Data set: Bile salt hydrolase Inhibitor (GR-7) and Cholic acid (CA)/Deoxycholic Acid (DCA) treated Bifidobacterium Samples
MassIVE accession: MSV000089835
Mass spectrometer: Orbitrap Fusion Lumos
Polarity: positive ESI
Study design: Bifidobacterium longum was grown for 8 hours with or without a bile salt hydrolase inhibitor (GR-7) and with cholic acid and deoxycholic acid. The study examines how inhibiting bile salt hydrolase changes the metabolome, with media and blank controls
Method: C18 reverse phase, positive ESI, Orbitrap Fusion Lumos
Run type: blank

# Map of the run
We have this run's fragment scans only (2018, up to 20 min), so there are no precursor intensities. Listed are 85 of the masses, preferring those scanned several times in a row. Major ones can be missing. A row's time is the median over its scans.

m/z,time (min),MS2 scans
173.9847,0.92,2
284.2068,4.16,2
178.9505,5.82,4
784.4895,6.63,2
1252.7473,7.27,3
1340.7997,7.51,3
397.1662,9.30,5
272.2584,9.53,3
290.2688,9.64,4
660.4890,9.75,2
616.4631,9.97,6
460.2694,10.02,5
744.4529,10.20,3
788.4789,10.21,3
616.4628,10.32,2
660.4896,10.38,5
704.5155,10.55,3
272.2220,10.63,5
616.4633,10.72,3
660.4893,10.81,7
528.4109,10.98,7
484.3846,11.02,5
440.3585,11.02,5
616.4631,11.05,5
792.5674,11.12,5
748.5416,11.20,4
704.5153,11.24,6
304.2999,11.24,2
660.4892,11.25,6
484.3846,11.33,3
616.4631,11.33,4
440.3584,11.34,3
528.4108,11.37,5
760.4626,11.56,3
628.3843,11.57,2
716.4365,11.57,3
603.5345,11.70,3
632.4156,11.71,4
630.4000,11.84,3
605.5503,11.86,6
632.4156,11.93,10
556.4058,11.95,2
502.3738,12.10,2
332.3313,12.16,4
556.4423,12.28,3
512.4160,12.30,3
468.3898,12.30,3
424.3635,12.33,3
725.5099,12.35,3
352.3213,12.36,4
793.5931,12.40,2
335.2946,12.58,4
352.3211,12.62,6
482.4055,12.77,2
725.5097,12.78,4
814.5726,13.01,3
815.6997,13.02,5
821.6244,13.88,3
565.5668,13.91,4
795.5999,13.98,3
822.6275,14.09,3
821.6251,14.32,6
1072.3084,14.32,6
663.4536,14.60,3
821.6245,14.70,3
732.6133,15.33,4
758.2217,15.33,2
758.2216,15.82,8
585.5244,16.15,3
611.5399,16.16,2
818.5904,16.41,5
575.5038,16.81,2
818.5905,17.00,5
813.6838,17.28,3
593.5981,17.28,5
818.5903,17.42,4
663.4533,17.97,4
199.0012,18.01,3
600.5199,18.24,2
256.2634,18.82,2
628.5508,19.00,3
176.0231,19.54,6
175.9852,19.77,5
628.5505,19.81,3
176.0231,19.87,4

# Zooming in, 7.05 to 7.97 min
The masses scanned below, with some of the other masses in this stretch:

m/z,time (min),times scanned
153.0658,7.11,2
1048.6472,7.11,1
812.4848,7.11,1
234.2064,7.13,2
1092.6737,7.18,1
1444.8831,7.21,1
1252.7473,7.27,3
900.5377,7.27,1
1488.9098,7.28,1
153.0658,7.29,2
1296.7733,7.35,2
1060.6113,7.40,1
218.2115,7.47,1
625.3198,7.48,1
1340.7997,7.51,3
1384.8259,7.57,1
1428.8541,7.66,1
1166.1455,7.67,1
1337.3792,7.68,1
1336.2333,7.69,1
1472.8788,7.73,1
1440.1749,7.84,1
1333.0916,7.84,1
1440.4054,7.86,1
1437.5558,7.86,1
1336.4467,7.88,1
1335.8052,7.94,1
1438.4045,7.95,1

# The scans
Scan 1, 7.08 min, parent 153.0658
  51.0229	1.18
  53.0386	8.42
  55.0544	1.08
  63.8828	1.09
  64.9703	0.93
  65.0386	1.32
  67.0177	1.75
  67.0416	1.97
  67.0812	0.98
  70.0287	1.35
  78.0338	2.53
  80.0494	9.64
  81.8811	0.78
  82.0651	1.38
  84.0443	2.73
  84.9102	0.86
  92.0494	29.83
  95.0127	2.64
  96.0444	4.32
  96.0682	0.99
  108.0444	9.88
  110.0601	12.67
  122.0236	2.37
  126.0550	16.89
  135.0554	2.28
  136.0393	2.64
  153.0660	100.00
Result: Formula C7H8N2O2, ion [M+H]+. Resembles N1-Methyl-2-pyridone-5-carboxamide (Cn1cc(C(=N)O)ccc1=O) but not peak for peak; possibly an isomer. Could also be Cn1ccc(=O)c(C(=N)O)c1. Class: Pyridines and derivatives.
Fragment ions:
51.0229: C4H3+
53.0386: C4H5+
55.0544: C4H7+ (loss of C3H2N2O2)
65.0386: C5H5+ (loss of C2H4N2O2)
70.0287: C3H4NO+ (loss of C4H5NO)
78.0338: C5H4N+ (loss of C2H5NO2)
80.0494: C5H6N+ (loss of C2H3NO2)
82.0651: C5H8N+ (loss of C2HNO2)
84.0443: C4H6NO+ (loss of C3H3NO)
92.0494: C6H6N+ (loss of CH3NO2)
108.0444: C6H6NO+ (loss of CH3NO)
110.0601: C6H8NO+ (loss of HNCO)
122.0236: C6H4NO2+ (loss of CH5N)
135.0554: C7H7N2O+ (loss of H2O)
136.0393: C7H6NO2+ (loss of NH3)
153.0660: C7H9N2O2+ (precursor)

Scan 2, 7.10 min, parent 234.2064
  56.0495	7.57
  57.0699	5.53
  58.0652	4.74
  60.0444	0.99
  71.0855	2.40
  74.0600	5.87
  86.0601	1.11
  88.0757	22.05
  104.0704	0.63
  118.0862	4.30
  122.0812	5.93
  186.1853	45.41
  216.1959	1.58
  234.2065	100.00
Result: The ion is C12H28NO3+. (p = 0.99). Likely class: Organonitrogen compounds.
Fragment ions:
56.0495: C3H6N+
57.0699: C4H9+
58.0652: C3H8N+
71.0855: C5H11+
74.0600: C3H8NO+
88.0757: C4H10NO+
118.0862: C5H12NO2+
122.0812: C4H12NO3+
186.1853: C11H24NO+ (loss of CH4O2)
234.2065: C12H28NO3+ (precursor)

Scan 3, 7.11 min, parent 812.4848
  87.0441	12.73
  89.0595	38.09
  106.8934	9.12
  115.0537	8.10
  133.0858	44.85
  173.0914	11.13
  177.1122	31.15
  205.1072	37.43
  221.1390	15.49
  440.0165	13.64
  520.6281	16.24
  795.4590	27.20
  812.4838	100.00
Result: Ion formula probably C35H74NO19+. (p = 0.51).
Ranked candidates for C35H70O19 [M+NH4]+:
O=C(O)CCOCCOCCOCCOCCOCCOCCOCCOCCOCCOCCOCCOCCOCCOCCOCCOCCO (0.34)
other (0.66)
Fragment ions:
87.0441: C4H7O2+
89.0595: C4H9O2+
115.0537: C9H7+
133.0858: C6H13O3+
177.1122: C8H17O4+
205.1072: C9H17O5+
221.1390: C10H21O5+
795.4590: C35H71O19+ (loss of NH3)
812.4838: C35H74NO19+ (precursor)

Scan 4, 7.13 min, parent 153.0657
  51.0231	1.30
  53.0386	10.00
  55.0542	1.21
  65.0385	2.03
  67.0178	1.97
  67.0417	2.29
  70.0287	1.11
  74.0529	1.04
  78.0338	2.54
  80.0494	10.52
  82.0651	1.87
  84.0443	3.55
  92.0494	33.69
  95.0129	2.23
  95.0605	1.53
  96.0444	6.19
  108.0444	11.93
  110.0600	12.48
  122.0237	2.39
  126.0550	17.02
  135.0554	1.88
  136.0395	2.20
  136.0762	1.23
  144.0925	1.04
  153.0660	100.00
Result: N1-Methyl-2-pyridone-5-carboxamide, Cn1cc(C(N)=O)ccc1=O or a close isomer (C7H8N2O2, [M+H]+). (p = 0.97). Likely class: Pyridines and derivatives.
Ranked candidates for C7H8N2O2 [M+H]+:
N1-Methyl-2-pyridone-5-carboxamide, Cn1cc(C(N)=O)ccc1=O (0.48)
other (0.52)
Fragment ions:
53.0386: C4H5+
65.0385: C5H5+ (loss of C2H4N2O2)
67.0178: C4H3O+ (loss of C3H6N2O)
78.0338: C5H4N+ (loss of C2H5NO2)
80.0494: C5H6N+ (loss of C2H3NO2)
82.0651: C5H8N+ (loss of C2HNO2)
84.0443: C4H6NO+ (loss of C3H3NO)
92.0494: C6H6N+ (loss of CH3NO2)
95.0129: C5H3O2+ (loss of C2H6N2)
95.0605: C5H7N2+ (loss of C2H2O2)
96.0444: C5H6NO+ (loss of C2H3NO)
108.0444: C6H6NO+ (loss of CH3NO)
110.0600: C6H8NO+ (loss of HNCO)
122.0237: C6H4NO2+ (loss of CH5N)
126.0550: C6H8NO2+ (loss of HCN)
135.0554: C7H7N2O+ (loss of H2O)
136.0395: C7H6NO2+ (loss of NH3)
153.0660: C7H9N2O2+ (precursor)

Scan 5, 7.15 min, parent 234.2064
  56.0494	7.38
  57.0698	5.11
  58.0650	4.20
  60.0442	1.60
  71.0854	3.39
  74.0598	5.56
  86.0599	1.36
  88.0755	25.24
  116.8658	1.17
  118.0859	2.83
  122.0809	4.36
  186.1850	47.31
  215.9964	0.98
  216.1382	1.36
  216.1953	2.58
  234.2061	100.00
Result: The ion is C12H28NO3+. (p = 0.99). Likely class: Organonitrogen compounds.
Fragment ions:
56.0494: C3H6N+
57.0698: C4H9+
58.0650: C3H8N+
71.0854: C5H11+
74.0598: C3H8NO+
88.0755: C4H10NO+
118.0859: C5H12NO2+
122.0809: C4H12NO3+
186.1850: C11H24NO+ (loss of CH4O2)
216.1953: C12H26NO2+ (loss of H2O)
234.2061: C12H28NO3+ (precursor)

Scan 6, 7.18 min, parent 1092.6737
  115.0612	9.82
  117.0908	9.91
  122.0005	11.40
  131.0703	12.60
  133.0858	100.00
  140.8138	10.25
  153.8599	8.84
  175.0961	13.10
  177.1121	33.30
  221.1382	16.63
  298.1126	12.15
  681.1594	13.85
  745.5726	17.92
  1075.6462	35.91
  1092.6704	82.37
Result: Tentatively OCCOCCOCCOCCOCCOCCOCCOCCOCCOCCOCCOCCOCCOCCOCCOCCOCCOCCOCCOCCOCCOCCOCCOCCO (C48H98O25, [M+NH4]+). (p = 0.67).
Ranked candidates for C48H98O25 [M+NH4]+:
OCCOCCOCCOCCOCCOCCOCCOCCOCCOCCOCCOCCOCCOCCOCCOCCOCCOCCOCCOCCOCCOCCOCCOCCO (0.67)
other (0.33)
Fragment ions:
117.0908: C6H13O2+
131.0703: C6H11O3+
133.0858: C6H13O3+
175.0961: C8H15O4+
177.1121: C8H17O4+
221.1382: C10H21O5+
298.1126: C10H20NO9+
1075.6462: C48H99O25+ (loss of NH3)
1092.6704: C48H102NO25+ (precursor)

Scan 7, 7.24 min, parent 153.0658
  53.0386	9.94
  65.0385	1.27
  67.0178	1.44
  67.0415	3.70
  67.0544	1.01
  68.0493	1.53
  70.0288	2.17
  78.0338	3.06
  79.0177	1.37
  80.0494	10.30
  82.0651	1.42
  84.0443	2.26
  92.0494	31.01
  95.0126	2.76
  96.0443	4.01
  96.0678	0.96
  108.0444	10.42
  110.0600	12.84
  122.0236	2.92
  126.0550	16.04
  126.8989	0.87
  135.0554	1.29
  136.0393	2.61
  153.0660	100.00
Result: N1-Methyl-2-pyridone-5-carboxamide, Cn1cc(C(N)=O)ccc1=O or a close isomer (C7H8N2O2, [M+H]+). (p = 0.97). Likely class: Pyridines and derivatives.
Ranked candidates for C7H8N2O2 [M+H]+:
N1-Methyl-2-pyridone-5-carboxamide, Cn1cc(C(N)=O)ccc1=O (0.48)
other (0.52)
Fragment ions:
53.0386: C4H5+
65.0385: C5H5+ (loss of C2H4N2O2)
67.0178: C4H3O+ (loss of C3H6N2O)
68.0493: C4H6N+ (loss of C3H3NO2)
70.0288: C3H4NO+ (loss of C4H5NO)
78.0338: C5H4N+ (loss of C2H5NO2)
79.0177: C5H3O+ (loss of C2H6N2O)
80.0494: C5H6N+ (loss of C2H3NO2)
82.0651: C5H8N+ (loss of C2HNO2)
84.0443: C4H6NO+ (loss of C3H3NO)
92.0494: C6H6N+ (loss of CH3NO2)
95.0126: C5H3O2+ (loss of C2H6N2)
96.0443: C5H6NO+ (loss of C2H3NO)
108.0444: C6H6NO+ (loss of CH3NO)
110.0600: C6H8NO+ (loss of HNCO)
122.0236: C6H4NO2+ (loss of CH5N)
126.0550: C6H8NO2+ (loss of HCN)
135.0554: C7H7N2O+ (loss of H2O)
136.0393: C7H6NO2+ (loss of NH3)
153.0660: C7H9N2O2+ (precursor)

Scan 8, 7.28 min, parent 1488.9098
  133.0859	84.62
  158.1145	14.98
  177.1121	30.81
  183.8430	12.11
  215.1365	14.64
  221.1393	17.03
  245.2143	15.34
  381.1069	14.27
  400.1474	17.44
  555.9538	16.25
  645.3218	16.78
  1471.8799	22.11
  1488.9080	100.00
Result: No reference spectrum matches. Formula: undetermined. Precursor loses NH3 to 1471.8799. Small ions: 133.0859 C6H13O3+.

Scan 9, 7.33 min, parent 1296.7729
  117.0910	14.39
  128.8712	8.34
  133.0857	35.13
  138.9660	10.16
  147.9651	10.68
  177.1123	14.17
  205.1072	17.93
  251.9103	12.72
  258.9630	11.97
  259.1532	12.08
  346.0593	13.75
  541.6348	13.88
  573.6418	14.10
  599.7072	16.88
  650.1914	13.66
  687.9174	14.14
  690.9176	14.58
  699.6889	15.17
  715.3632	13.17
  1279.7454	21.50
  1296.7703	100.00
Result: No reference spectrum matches. Formula: undetermined. Precursor loses NH3 to 1279.7454. Small ions: 133.0857 C6H13O3+, 117.0910 C6H13O2+.

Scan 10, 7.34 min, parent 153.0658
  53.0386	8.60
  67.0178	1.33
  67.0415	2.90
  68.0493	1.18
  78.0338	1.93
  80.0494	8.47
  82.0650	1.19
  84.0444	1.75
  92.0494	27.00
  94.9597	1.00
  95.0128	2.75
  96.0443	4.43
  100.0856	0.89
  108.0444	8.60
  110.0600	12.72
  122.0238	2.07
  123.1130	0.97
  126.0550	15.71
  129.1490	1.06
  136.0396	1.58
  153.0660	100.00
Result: N1-Methyl-2-pyridone-5-carboxamide, Cn1cc(C(N)=O)ccc1=O or a close isomer (C7H8N2O2, [M+H]+). (p = 0.97). Likely class: Pyridines and derivatives.
Ranked candidates for C7H8N2O2 [M+H]+:
N1-Methyl-2-pyridone-5-carboxamide, Cn1cc(C(N)=O)ccc1=O (0.48)
other (0.52)
Fragment ions:
53.0386: C4H5+
67.0178: C4H3O+ (loss of C3H6N2O)
68.0493: C4H6N+ (loss of C3H3NO2)
78.0338: C5H4N+ (loss of C2H5NO2)
80.0494: C5H6N+ (loss of C2H3NO2)
82.0650: C5H8N+ (loss of C2HNO2)
84.0444: C4H6NO+ (loss of C3H3NO)
92.0494: C6H6N+ (loss of CH3NO2)
95.0128: C5H3O2+ (loss of C2H6N2)
96.0443: C5H6NO+ (loss of C2H3NO)
108.0444: C6H6NO+ (loss of CH3NO)
110.0600: C6H8NO+ (loss of HNCO)
122.0238: C6H4NO2+ (loss of CH5N)
126.0550: C6H8NO2+ (loss of HCN)
136.0396: C7H6NO2+ (loss of NH3)
153.0660: C7H9N2O2+ (precursor)

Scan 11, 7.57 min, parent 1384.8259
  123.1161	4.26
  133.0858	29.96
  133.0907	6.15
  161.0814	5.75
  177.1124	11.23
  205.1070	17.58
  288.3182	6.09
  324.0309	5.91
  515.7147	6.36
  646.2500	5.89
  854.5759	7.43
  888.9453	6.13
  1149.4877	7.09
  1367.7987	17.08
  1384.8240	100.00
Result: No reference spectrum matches. Formula: undetermined. Precursor loses NH3 to 1367.7987. Small ions: 133.0858 C6H13O3+.

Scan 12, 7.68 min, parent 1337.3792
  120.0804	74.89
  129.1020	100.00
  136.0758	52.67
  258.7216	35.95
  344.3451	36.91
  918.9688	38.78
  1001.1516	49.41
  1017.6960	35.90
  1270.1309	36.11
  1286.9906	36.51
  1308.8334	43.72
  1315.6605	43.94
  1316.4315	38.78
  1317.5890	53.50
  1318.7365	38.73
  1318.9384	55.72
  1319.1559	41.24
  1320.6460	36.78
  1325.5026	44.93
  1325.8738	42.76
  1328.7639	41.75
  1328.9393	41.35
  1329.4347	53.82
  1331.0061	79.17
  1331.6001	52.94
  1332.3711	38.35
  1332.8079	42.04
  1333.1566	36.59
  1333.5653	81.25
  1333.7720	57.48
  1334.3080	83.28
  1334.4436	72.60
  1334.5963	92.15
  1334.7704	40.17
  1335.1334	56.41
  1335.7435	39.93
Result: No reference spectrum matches. Formula: undetermined. Small ions: 136.0758 C8H10NO+, 129.1020 C6H13N2O+, 120.0804 C8H10N+.

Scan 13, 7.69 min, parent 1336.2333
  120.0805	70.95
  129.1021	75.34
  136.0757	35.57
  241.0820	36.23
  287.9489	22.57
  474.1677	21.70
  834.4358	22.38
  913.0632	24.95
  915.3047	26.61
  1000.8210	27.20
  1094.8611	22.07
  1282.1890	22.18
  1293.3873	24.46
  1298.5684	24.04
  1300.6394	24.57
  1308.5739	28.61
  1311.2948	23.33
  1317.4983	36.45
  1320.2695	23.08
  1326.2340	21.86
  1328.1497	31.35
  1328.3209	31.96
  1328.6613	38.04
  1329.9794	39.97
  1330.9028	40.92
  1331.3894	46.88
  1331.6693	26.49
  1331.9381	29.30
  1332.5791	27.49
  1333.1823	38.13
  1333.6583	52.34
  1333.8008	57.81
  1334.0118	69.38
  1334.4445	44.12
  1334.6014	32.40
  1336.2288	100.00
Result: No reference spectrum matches. Formula: undetermined. Small ions: 136.0757 C8H10NO+, 129.1021 C6H13N2O+, 120.0805 C8H10N+.

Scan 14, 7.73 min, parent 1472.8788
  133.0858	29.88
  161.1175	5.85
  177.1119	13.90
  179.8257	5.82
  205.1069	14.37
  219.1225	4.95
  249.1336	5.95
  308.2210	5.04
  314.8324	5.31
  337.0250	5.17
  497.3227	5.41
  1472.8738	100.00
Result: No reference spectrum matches. Formula: undetermined. Small ions: 161.1175 C8H17O3+, 133.0858 C6H13O3+.

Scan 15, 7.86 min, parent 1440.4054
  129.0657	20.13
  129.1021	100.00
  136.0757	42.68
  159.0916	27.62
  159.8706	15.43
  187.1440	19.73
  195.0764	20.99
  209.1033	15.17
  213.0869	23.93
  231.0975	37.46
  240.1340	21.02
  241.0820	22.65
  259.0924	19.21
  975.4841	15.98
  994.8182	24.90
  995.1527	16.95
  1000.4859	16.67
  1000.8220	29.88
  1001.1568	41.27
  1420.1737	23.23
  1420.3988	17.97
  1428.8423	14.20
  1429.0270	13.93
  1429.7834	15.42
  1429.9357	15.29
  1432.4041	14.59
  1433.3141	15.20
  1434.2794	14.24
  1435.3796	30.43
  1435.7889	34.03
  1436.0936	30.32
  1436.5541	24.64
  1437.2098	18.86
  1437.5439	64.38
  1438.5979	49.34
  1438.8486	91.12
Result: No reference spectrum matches. Formula: undetermined. Precursor loses HF to 1420.3988. Small ions: 159.0916 C10H11N2+, 136.0757 C8H10NO+, 129.1021 C6H13N2O+, 129.0657 C5H9N2O2+.

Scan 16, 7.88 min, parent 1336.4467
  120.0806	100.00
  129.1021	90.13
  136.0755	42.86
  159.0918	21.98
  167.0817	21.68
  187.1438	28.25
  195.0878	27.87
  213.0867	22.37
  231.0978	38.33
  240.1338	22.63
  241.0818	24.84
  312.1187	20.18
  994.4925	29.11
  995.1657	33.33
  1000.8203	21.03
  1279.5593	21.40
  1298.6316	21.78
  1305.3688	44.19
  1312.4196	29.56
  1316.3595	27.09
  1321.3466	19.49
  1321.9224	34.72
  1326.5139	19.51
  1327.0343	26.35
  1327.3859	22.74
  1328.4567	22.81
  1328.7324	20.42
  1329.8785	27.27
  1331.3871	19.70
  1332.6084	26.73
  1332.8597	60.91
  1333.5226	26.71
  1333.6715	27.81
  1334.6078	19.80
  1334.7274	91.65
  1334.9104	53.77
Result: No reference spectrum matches. Formula: undetermined. Small ions: 167.0817 C8H11N2O2+, 159.0918 C10H11N2+, 136.0755 C8H10NO+, 129.1021 C6H13N2O+, 120.0806 C8H10N+.

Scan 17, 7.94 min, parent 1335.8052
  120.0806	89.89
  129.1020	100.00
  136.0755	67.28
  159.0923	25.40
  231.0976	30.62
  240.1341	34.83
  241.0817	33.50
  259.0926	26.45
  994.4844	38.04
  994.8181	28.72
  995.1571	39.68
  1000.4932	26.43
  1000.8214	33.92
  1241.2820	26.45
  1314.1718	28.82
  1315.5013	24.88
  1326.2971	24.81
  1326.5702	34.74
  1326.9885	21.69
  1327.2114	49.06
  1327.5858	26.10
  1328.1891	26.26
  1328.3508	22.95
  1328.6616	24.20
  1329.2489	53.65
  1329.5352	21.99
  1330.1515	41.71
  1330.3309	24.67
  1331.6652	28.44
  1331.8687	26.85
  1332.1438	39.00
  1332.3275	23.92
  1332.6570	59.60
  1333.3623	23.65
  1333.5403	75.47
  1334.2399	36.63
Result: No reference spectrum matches. Formula: undetermined. Small ions: 136.0755 C8H10NO+, 129.1020 C6H13N2O+, 120.0806 C8H10N+.

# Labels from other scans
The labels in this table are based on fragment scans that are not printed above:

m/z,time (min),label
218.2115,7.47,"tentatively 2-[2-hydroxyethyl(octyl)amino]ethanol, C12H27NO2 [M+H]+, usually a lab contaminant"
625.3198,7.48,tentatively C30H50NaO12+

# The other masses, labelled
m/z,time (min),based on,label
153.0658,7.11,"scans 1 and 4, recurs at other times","N1-Methyl-2-pyridone-5-carboxamide or an isomer, C7H8N2O2 [M+H]+ (perhaps background, or a peak's tail)"
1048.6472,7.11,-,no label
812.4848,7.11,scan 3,tentatively C35H74NO19+
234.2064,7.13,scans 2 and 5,C12H28NO3+
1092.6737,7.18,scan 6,"tentatively OCCOCCOCCOCCOCCOCCOCCOCCOCCOCCOCCOCCOCCOCCOCCOCCOCCOCCOCCOCCOCCOCCOCCOCCO, C48H98O25 [M+NH4]+, usually a lab contaminant"
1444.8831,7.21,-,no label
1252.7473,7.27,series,"probably an ethoxylated polymer, one of a series 44.026 Da apart in neutral mass"
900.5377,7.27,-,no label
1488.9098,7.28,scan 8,no label
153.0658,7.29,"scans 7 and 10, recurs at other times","N1-Methyl-2-pyridone-5-carboxamide or an isomer, C7H8N2O2 [M+H]+ (perhaps background, or a peak's tail)"
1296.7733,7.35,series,"probably an ethoxylated polymer, one of a series 44.026 Da apart in neutral mass"
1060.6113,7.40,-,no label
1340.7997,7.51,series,"probably an ethoxylated polymer, one of a series 44.026 Da apart in neutral mass"
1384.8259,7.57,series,"probably an ethoxylated polymer, one of a series 44.026 Da apart in neutral mass"
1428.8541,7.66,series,"probably an ethoxylated polymer, one of a series 44.026 Da apart in neutral mass"
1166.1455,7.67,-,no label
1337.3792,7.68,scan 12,no label
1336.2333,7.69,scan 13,no label
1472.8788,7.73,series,"probably an ethoxylated polymer, one of a series 44.026 Da apart in neutral mass"
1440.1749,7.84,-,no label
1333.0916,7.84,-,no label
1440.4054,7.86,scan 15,no label
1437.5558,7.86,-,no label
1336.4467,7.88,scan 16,no label
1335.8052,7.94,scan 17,no label
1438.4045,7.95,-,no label